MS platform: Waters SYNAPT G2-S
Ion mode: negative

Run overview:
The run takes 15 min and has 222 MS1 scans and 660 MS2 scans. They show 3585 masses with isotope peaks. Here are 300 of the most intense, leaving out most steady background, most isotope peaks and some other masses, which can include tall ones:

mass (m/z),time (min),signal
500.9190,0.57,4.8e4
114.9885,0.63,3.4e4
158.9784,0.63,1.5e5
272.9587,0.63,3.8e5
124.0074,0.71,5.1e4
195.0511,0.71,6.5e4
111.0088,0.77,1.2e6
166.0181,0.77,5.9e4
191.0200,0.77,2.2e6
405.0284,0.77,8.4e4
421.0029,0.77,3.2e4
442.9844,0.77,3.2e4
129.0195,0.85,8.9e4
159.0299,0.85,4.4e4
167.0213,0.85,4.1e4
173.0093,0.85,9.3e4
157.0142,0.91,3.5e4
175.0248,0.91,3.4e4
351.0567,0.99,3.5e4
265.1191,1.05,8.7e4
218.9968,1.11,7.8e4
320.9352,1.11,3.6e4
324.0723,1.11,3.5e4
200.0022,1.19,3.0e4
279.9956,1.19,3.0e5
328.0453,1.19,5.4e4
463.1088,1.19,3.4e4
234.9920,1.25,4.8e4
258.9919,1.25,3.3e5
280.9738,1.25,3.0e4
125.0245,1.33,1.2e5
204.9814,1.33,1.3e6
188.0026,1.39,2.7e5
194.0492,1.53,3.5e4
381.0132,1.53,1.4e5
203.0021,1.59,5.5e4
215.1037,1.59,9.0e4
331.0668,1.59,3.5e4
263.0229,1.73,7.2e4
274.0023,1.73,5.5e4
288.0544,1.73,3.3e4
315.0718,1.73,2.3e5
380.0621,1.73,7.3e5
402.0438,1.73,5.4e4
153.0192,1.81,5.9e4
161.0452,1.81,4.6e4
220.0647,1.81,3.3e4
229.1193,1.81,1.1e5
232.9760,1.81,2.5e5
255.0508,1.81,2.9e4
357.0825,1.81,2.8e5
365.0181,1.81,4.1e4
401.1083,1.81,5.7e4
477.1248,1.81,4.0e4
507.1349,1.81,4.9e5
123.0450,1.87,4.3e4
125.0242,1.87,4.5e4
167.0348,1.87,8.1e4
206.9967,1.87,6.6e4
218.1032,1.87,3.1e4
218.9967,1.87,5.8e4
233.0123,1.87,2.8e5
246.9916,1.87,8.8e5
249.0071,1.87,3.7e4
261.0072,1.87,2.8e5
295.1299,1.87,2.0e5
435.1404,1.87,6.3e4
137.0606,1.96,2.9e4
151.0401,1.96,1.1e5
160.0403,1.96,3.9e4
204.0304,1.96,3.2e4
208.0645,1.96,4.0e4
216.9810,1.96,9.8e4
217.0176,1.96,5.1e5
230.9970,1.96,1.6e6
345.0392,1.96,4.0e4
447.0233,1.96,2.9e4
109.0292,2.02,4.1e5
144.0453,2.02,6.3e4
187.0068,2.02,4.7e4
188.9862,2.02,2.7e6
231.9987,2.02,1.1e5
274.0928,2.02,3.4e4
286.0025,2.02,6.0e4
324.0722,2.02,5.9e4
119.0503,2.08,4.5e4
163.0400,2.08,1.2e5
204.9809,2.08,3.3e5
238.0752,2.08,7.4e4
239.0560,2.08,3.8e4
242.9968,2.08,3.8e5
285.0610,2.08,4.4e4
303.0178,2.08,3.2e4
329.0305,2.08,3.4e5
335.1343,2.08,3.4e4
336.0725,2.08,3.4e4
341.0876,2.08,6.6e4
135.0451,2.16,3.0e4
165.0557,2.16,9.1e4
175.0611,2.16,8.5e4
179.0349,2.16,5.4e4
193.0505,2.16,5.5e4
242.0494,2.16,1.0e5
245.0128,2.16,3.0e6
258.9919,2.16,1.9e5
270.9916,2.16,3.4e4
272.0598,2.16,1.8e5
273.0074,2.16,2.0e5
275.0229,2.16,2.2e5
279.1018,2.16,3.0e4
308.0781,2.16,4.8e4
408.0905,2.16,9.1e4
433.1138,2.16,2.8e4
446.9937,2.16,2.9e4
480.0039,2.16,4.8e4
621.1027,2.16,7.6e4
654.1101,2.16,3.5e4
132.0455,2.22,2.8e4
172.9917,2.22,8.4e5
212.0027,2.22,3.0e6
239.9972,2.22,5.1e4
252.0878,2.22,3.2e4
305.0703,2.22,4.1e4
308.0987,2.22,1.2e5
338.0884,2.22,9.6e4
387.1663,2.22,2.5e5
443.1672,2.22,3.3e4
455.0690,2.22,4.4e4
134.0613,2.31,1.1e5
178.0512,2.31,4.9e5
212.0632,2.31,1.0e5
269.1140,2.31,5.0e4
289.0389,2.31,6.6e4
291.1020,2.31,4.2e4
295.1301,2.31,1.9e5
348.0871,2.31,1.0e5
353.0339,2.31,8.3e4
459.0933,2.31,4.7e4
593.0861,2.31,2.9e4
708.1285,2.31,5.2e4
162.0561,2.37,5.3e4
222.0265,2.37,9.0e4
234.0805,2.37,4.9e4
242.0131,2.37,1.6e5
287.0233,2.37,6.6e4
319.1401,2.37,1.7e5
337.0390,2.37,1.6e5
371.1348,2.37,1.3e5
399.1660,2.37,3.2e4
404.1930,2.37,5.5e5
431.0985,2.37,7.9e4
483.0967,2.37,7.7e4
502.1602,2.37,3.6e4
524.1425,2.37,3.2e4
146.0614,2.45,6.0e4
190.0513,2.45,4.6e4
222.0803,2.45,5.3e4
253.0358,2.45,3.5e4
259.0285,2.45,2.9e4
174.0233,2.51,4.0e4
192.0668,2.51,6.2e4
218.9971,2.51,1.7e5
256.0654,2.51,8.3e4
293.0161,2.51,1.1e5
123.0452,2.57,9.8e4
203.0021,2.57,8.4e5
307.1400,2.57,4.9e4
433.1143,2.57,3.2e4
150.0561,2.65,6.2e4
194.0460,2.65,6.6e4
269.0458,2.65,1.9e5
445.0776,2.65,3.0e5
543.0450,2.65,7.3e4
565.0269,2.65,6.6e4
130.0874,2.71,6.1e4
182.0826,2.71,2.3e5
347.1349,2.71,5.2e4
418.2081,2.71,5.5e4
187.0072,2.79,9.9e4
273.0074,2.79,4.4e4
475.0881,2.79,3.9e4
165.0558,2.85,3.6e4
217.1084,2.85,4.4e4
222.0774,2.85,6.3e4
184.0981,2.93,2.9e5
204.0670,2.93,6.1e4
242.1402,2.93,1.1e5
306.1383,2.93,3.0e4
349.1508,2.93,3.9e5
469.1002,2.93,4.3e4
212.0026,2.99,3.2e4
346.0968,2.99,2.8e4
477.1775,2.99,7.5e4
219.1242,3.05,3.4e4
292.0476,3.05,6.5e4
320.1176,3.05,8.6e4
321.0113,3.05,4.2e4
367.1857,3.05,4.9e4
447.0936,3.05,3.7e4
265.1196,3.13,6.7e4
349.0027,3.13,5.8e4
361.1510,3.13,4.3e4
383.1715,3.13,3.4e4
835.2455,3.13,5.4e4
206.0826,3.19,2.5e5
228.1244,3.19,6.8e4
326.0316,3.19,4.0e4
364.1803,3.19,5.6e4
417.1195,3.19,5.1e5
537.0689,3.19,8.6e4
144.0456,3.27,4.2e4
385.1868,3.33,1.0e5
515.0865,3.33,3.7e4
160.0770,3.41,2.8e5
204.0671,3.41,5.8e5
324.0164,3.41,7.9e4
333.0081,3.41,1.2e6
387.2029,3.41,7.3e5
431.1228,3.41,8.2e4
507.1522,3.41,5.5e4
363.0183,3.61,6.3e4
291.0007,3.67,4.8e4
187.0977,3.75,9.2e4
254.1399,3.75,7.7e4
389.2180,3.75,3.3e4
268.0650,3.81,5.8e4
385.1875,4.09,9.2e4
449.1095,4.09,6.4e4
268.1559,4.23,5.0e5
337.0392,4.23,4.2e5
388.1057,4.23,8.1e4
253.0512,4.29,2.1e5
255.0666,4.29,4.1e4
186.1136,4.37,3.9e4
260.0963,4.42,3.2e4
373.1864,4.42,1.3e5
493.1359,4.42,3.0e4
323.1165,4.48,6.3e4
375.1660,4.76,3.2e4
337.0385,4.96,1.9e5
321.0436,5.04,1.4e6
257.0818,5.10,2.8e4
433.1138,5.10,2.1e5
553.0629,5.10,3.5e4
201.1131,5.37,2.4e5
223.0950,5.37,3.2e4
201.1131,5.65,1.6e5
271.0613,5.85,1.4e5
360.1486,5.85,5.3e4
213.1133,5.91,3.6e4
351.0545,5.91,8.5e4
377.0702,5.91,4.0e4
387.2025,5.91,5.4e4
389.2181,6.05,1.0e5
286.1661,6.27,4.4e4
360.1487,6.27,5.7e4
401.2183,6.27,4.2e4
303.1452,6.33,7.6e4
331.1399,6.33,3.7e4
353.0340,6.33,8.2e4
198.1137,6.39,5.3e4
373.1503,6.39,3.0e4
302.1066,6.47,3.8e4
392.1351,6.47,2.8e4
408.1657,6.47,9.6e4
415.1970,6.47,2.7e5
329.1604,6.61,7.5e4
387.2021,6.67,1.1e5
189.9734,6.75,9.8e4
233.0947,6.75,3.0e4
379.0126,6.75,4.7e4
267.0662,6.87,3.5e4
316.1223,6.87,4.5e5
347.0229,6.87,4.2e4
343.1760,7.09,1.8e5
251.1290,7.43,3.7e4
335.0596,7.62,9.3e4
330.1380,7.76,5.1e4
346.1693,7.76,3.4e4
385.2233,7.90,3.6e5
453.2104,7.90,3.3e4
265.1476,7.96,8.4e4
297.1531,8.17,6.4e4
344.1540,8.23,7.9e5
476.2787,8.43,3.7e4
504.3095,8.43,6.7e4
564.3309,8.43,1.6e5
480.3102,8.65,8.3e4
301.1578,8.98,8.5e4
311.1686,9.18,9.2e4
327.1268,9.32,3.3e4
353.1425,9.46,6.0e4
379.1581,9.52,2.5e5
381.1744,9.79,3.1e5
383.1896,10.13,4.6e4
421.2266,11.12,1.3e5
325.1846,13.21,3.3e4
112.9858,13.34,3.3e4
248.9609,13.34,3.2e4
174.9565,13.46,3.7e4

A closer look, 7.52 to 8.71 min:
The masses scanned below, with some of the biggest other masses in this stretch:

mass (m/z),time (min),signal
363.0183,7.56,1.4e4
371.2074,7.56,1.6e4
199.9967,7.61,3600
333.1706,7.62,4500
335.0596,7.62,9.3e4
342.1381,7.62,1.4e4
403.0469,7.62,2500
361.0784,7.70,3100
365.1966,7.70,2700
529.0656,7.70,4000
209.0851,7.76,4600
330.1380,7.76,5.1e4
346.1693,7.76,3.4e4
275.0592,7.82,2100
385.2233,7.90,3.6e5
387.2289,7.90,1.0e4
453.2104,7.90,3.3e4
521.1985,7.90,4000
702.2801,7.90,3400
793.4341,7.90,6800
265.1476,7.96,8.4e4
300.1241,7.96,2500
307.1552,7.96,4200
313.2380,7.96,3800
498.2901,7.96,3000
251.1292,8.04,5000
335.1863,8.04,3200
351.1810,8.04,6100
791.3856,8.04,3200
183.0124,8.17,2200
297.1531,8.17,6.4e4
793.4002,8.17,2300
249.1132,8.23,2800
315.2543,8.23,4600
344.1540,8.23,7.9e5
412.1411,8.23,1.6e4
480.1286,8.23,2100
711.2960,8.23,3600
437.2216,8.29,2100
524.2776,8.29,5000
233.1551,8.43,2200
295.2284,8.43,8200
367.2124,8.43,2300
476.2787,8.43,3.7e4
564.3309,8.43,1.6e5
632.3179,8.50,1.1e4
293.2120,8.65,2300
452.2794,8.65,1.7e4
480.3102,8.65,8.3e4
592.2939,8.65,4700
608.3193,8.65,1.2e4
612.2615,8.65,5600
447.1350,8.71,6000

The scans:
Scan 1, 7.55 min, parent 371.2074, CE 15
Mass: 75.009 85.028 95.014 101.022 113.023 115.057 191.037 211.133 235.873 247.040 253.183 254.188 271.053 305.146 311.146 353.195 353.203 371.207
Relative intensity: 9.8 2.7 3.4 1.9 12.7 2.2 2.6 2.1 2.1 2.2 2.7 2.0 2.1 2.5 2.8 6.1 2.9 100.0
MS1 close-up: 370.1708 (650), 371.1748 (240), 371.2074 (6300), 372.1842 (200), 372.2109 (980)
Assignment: Assigned ions: 353.195 C19H29O6-, 113.023 C5H5O3-, 75.009 C2H3O3-. Tentative composition C19H31O7-.

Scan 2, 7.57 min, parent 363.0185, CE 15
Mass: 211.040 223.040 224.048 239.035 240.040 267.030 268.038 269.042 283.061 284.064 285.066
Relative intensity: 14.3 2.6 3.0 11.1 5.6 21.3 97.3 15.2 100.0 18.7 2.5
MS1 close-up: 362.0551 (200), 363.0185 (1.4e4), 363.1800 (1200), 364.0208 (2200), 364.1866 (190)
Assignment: Assigned ions: 283.061 C16H11O5-, 211.040 C13H7O3-. Ion C16H11O8S-, likely [M-H]- of C16H12O8S; structure open.

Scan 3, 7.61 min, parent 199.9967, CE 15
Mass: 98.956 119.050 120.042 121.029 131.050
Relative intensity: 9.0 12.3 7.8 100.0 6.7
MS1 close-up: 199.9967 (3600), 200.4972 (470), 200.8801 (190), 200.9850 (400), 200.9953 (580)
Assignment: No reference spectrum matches. Ranked ion formulas (unconfirmed): C6H6N3OS2-, score 0.27.

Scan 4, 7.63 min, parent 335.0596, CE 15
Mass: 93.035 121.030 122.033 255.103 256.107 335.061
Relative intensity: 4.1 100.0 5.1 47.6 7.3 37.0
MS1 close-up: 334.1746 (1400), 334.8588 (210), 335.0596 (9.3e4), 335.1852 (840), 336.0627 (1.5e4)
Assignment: Assigned ions: 255.103 C16H15O3-, 121.030 C7H5O2-. Ion C16H15O6S-, likely [M-H]- of C16H16O6S; structure open.
Structure candidates for C16H16O6S [M-H]-, most likely first: COc1ccc(C2COc3cc(OS(=O)(=O)O)ccc3C2)cc1 (in silico): 8%; COc1ccc(C2CCc3ccc(OS(=O)(=O)O)cc3O2)cc1 (in silico): 6%; none of these: 86%

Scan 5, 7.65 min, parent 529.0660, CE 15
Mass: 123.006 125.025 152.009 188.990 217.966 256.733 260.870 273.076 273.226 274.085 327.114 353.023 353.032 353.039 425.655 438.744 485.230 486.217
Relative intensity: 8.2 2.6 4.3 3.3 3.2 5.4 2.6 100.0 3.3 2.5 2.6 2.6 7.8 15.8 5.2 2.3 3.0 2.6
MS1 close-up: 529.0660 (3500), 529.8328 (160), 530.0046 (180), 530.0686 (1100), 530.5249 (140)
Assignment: Tentative composition C21H21O14S-.

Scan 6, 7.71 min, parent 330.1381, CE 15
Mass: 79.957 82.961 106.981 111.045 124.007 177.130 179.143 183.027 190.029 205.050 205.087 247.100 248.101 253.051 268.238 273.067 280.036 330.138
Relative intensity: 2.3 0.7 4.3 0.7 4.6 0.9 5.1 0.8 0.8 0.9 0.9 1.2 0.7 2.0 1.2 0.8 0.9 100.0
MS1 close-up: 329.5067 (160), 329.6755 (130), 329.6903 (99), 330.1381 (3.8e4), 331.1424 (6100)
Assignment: Assigned ions: 179.143 C12H19O-, 124.007 C2H6NO3S-, 106.981 C2H3O3S-. Tentative composition C15H24NO5S-.

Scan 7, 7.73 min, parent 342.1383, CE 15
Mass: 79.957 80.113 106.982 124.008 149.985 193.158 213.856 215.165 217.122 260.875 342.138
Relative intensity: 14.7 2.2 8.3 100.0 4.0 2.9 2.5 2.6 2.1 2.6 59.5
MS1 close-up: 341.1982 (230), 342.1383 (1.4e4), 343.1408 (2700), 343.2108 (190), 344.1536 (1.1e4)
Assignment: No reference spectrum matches. Ranked ion formulas (unconfirmed): C16H24NO5S-, score 0.58. Top candidate: [M-H]- of C16H25NO5S. Under C16H24NO5S-: fragment formulas: 124.008 C2H6NO3S-, 106.982 C2H3O3S-.

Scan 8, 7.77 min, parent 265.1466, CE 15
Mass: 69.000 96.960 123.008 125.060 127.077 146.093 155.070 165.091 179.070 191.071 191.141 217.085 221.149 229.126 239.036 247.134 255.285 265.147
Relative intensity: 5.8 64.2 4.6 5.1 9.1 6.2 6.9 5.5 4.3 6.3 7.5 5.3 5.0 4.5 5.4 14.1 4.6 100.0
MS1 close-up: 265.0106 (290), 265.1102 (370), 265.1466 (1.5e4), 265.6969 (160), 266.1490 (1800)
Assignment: Tentative composition C15H21O4-. A better scan would help confirm this.

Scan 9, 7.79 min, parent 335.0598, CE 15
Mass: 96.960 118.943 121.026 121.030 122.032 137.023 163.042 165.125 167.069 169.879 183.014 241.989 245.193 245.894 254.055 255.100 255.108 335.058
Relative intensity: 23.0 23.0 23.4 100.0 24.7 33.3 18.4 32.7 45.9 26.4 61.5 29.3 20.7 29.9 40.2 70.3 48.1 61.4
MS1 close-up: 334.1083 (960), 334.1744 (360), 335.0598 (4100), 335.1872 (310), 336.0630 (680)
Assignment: Ion formula C16H15O6S-; adduct and structure open. A better scan would help confirm this. Much of the strong signal is not assigned to this ion.

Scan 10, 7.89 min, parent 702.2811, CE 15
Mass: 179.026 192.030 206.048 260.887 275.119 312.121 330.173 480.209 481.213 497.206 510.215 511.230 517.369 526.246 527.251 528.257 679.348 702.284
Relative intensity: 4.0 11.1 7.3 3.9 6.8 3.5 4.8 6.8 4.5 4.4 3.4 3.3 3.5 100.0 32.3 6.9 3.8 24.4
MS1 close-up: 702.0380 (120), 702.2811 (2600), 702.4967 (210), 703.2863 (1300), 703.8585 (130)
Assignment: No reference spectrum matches. Ranked ion formulas (unconfirmed): C32H48NO14S-, score 0.19. Losses from the precursor: C6H8O6 to 526.246.

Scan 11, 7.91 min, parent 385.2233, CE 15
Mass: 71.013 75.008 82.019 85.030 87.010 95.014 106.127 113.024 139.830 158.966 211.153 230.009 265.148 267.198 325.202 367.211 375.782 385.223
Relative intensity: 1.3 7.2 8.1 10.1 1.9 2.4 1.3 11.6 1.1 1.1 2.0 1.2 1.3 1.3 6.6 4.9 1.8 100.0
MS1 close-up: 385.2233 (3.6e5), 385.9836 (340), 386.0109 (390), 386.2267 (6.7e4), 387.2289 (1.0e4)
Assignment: Assigned product ions: 113.024 C5H5O3-, 85.030 C4H5O2-, 75.008 C2H3O3-. Tentative composition C20H33O7-.

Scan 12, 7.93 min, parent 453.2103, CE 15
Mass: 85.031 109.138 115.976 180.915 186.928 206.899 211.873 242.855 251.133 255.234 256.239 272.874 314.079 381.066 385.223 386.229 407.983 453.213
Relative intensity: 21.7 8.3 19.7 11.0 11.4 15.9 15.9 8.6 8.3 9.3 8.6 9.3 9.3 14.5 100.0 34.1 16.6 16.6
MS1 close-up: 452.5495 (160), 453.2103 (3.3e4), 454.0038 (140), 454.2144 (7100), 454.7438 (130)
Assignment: Comes out with scan 11, and together they fit one molecule, C20H34O7, as [M-H]- there and [M-H+HCOONa]- here. The ion is then C21H34NaO9-.

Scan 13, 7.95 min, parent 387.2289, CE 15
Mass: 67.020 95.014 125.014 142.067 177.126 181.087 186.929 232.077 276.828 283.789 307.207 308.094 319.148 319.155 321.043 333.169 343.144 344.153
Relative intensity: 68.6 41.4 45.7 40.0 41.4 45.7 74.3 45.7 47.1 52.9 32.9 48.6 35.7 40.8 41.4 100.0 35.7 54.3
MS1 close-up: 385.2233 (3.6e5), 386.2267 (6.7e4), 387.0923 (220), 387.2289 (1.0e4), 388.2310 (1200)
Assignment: Tentative composition C20H33O7-. The selected precursor is its M+2 isotope peak.

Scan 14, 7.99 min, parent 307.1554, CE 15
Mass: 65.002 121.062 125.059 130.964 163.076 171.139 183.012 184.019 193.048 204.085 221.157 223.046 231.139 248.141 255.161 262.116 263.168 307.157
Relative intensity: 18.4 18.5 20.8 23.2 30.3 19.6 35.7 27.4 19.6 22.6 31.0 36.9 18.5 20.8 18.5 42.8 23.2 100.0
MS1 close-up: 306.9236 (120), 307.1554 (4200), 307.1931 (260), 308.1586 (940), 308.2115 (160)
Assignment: Assigned product ions: 221.157 C14H21O2-, 163.076 C10H11O2-. Tentative composition C17H23O5-.

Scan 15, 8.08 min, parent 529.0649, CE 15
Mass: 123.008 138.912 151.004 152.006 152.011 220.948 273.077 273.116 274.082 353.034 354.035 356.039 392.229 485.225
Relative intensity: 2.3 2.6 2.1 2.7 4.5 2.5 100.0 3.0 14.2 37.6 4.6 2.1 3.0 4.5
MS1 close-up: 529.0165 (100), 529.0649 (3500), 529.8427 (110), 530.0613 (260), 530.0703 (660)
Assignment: Ion C21H21O14S-, likely [M-H]- of C21H22O14S; structure open.

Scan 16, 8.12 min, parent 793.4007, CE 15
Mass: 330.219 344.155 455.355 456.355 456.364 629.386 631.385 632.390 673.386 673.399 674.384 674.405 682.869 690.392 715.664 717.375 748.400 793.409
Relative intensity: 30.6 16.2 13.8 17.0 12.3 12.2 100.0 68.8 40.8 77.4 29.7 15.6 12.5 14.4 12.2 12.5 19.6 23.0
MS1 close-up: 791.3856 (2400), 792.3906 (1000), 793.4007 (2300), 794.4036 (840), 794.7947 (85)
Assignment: Assigned product ions: 673.399 C38H57O10-, 673.386 C34H57O13-, 631.385 C36H55O9-, 455.355 C30H47O3-. Tentative composition C41H61O15-.
Structure candidates for C41H62O15 [M-H]-, most likely first: Betavulgaroside IV, CC1(C)CCC2(C(=O)O)CCC3(C)C(=CCC4C5(C)CCC(OC6OC(C(=O)O)C(O)C(OC(OCC(=O)O)C(O)C(=O)O)C6O)C(C)(C)C5CCC43C)C2C1: 29%; none of these: 71%

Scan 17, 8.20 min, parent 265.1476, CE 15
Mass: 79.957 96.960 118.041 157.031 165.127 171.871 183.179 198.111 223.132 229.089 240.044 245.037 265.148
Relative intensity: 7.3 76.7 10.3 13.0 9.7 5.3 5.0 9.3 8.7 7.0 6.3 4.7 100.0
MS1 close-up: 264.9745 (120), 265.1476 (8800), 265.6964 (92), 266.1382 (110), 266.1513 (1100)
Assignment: Assigned ions: 165.127 C11H17O-, 96.960 HO4S-. Ion C12H25O4S-, likely [M-H]- of C12H26O4S; structure open.
Structure candidates for C12H26O4S [M-H]-, most likely first: Dodecyl sulfate, CCCCCCCCCCCCOS(=O)(=O)O: 21%; dodecan-5-yl hydrogen sulfate, CCCCCCCC(CCCC)OS(=O)(=O)O: 7%; dodecan-4-yl hydrogen sulfate, CCCCCCCCC(CCC)OS(=O)(=O)O: 6%; 7-methylundecyl hydrogen sulfate, CCCCC(C)CCCCCCOS(=O)(=O)O: 4%; 10-methylundecyl hydrogen sulfate, CC(C)CCCCCCCCCOS(=O)(=O)O: 3%; none of these: 59%

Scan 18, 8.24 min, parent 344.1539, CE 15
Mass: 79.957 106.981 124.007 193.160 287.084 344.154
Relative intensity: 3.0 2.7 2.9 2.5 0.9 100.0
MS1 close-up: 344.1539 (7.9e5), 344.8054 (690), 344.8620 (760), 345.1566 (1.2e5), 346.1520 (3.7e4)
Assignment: Fragment formulas: 193.160 C13H21O-, 124.007 C2H6NO3S-, 106.981 C2H3O3S-. Ion C16H26NO5S-, likely [M-H]- of C16H27NO5S; structure open.

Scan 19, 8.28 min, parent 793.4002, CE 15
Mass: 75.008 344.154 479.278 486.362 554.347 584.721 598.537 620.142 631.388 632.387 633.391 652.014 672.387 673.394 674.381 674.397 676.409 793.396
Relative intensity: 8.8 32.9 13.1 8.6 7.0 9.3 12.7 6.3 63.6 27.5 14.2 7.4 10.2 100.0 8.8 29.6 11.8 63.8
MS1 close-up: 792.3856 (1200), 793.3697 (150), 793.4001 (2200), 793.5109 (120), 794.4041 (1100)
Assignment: [M-H]- of C41H62O15; a weak lead is Betavulgaroside IV, CC1(C)CCC2(C(=O)O)CCC3(C)C(=CCC4C5(C)CCC(OC6OC(C(=O)O)C(O)C(OC(OCC(=O)O)C(O)C(=O)O)C6O)C(C)(C)C5CCC43C)C2C1 or something close to it. A better scan would help confirm this.

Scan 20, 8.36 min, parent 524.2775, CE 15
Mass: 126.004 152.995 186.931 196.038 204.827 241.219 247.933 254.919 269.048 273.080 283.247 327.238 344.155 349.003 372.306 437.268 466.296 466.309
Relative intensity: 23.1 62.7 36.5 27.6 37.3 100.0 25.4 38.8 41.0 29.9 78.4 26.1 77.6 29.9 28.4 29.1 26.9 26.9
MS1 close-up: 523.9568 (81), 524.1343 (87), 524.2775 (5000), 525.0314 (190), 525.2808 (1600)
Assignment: Ion formula C27H43NO7P-; adduct and structure open. A better scan would help confirm this.

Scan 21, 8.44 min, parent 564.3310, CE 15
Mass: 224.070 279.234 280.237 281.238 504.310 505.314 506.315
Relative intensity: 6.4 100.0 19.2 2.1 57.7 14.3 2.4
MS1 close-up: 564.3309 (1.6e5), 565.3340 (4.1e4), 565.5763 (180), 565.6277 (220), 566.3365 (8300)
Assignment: Assigned ions: 504.310 C25H47NO7P-, 279.234 C18H31O2-. Level 3: LPC 18:2 | C26H50NO7P | [M+HCOO]-.

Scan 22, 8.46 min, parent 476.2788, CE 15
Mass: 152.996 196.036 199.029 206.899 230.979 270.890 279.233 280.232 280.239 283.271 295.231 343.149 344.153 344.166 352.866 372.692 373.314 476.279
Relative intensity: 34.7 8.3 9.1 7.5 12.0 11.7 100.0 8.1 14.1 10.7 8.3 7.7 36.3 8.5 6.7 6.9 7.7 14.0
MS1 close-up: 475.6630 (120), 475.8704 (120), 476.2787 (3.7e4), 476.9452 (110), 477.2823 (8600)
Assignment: Assigned product ions: 344.166 C16H27NO5P-, 279.233 C18H31O2-, 152.996 C3H6O5P-. Fragments are those of a lysophosphatidylethanolamine. Mass fits LPE 18:2, C23H44NO7P, as [M-H]-.

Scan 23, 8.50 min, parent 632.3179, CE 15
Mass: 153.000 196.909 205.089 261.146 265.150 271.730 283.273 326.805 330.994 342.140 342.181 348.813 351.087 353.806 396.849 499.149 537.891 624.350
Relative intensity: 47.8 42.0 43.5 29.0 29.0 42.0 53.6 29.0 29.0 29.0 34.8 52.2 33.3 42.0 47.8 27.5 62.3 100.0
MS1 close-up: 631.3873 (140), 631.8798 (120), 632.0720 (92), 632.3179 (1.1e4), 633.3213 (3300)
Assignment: Tentative composition C28H52NNaO11P-. This ion alone may not settle the call. Much of the strong signal is not assigned to this ion.

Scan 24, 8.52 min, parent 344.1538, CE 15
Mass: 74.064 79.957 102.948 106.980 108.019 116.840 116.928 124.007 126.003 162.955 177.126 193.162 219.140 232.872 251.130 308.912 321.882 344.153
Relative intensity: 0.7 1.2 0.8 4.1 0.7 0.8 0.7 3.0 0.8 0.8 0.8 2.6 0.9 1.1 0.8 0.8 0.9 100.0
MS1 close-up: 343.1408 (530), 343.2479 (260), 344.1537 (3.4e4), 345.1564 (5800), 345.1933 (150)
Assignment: Ion formula C16H26NO5S-; adduct and structure open. A better scan would help confirm this.

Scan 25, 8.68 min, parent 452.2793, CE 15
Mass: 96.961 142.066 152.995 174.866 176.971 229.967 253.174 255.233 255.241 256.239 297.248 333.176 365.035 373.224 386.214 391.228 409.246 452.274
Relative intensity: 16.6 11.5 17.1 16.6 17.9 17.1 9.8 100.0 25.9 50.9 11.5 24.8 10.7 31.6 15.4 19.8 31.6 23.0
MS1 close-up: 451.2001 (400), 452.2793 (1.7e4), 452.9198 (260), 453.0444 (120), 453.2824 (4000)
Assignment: Peaks explained: 391.228 C19H36O6P-, 255.233 C16H31O2-. Tentatively the lipid LPE 16:0 (C21H44NO7P, [M-H]-).

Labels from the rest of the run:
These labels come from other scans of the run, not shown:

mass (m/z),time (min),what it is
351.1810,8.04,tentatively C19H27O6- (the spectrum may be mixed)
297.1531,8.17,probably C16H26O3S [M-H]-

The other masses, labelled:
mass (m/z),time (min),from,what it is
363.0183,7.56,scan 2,probably C16H12O8S [M-H]-
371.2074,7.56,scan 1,tentatively C19H31O7-
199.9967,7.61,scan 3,unknown
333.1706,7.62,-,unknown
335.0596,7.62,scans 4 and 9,probably C16H16O6S [M-H]-
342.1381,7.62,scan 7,unknown
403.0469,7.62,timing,probably [M-H+HCOONa]- of the molecule that gives 335.0596 (C16H16O6S)
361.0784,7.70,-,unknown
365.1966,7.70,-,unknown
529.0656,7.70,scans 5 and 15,probably C21H22O14S [M-H]-
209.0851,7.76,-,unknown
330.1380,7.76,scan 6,tentatively C15H24NO5S-
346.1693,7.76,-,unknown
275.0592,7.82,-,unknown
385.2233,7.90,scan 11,"tentatively C20H33O7-, which with 453.2104 and 793.4341 fits [M-H]- of C20H34O7"
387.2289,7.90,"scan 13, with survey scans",probably an isotope peak of 385.2233
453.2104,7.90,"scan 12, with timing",probably [M-H+HCOONa]- of the molecule that gives 385.2233 (tentatively C20H34O7)
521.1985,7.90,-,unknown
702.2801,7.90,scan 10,unknown
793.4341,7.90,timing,probably [2M+Na-2H]- of the molecule that gives 385.2233 (tentatively C20H34O7)
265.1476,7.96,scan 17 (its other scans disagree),probably C12H26O4S [M-H]-
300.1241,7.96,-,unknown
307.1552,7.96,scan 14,tentatively C17H23O5-
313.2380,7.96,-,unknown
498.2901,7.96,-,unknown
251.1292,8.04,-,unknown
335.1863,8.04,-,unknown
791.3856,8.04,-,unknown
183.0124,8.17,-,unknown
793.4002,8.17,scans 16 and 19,"tentatively Betavulgaroside IV or an isomer, C41H62O15 [M-H]-"
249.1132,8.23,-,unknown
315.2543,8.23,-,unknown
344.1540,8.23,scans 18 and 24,probably C16H27NO5S [M-H]-
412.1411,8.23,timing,probably [M-H+HCOONa]- of the molecule that gives 344.1540 (C16H27NO5S)
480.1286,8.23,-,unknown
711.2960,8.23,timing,probably [2M+Na-2H]- of the molecule that gives 344.1540 (C16H27NO5S)
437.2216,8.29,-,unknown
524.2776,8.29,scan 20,probably C27H43NO7P-
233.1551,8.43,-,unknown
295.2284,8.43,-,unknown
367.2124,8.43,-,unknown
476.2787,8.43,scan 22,"LPE 18:2, C23H44NO7P [M-H]-"
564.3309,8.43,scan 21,"LPC 18:2, C26H50NO7P [M+HCOO]-"
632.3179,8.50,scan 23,tentatively C28H52NNaO11P- (the spectrum may be mixed)
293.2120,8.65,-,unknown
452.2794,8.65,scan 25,"tentatively LPE 16:0, C21H44NO7P [M-H]-"
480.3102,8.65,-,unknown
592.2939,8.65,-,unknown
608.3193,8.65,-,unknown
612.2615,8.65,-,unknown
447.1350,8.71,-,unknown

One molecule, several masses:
- At 7.62 min, 2 masses probably come from one molecule, C16H16O6S: 335.0596 [M-H]- and 403.0469 [M-H+HCOONa]-.
- At 7.90 min, 3 masses probably come from one molecule, C20H34O7: 385.2233 [M-H]-, 453.2104 [M-H+HCOONa]- and 793.4341 [2M+Na-2H]-.
- At 8.23 min, 3 masses probably come from one molecule, C16H27NO5S: 344.1540 [M-H]-, 412.1411 [M-H+HCOONa]- and 711.2960 [2M+Na-2H]-.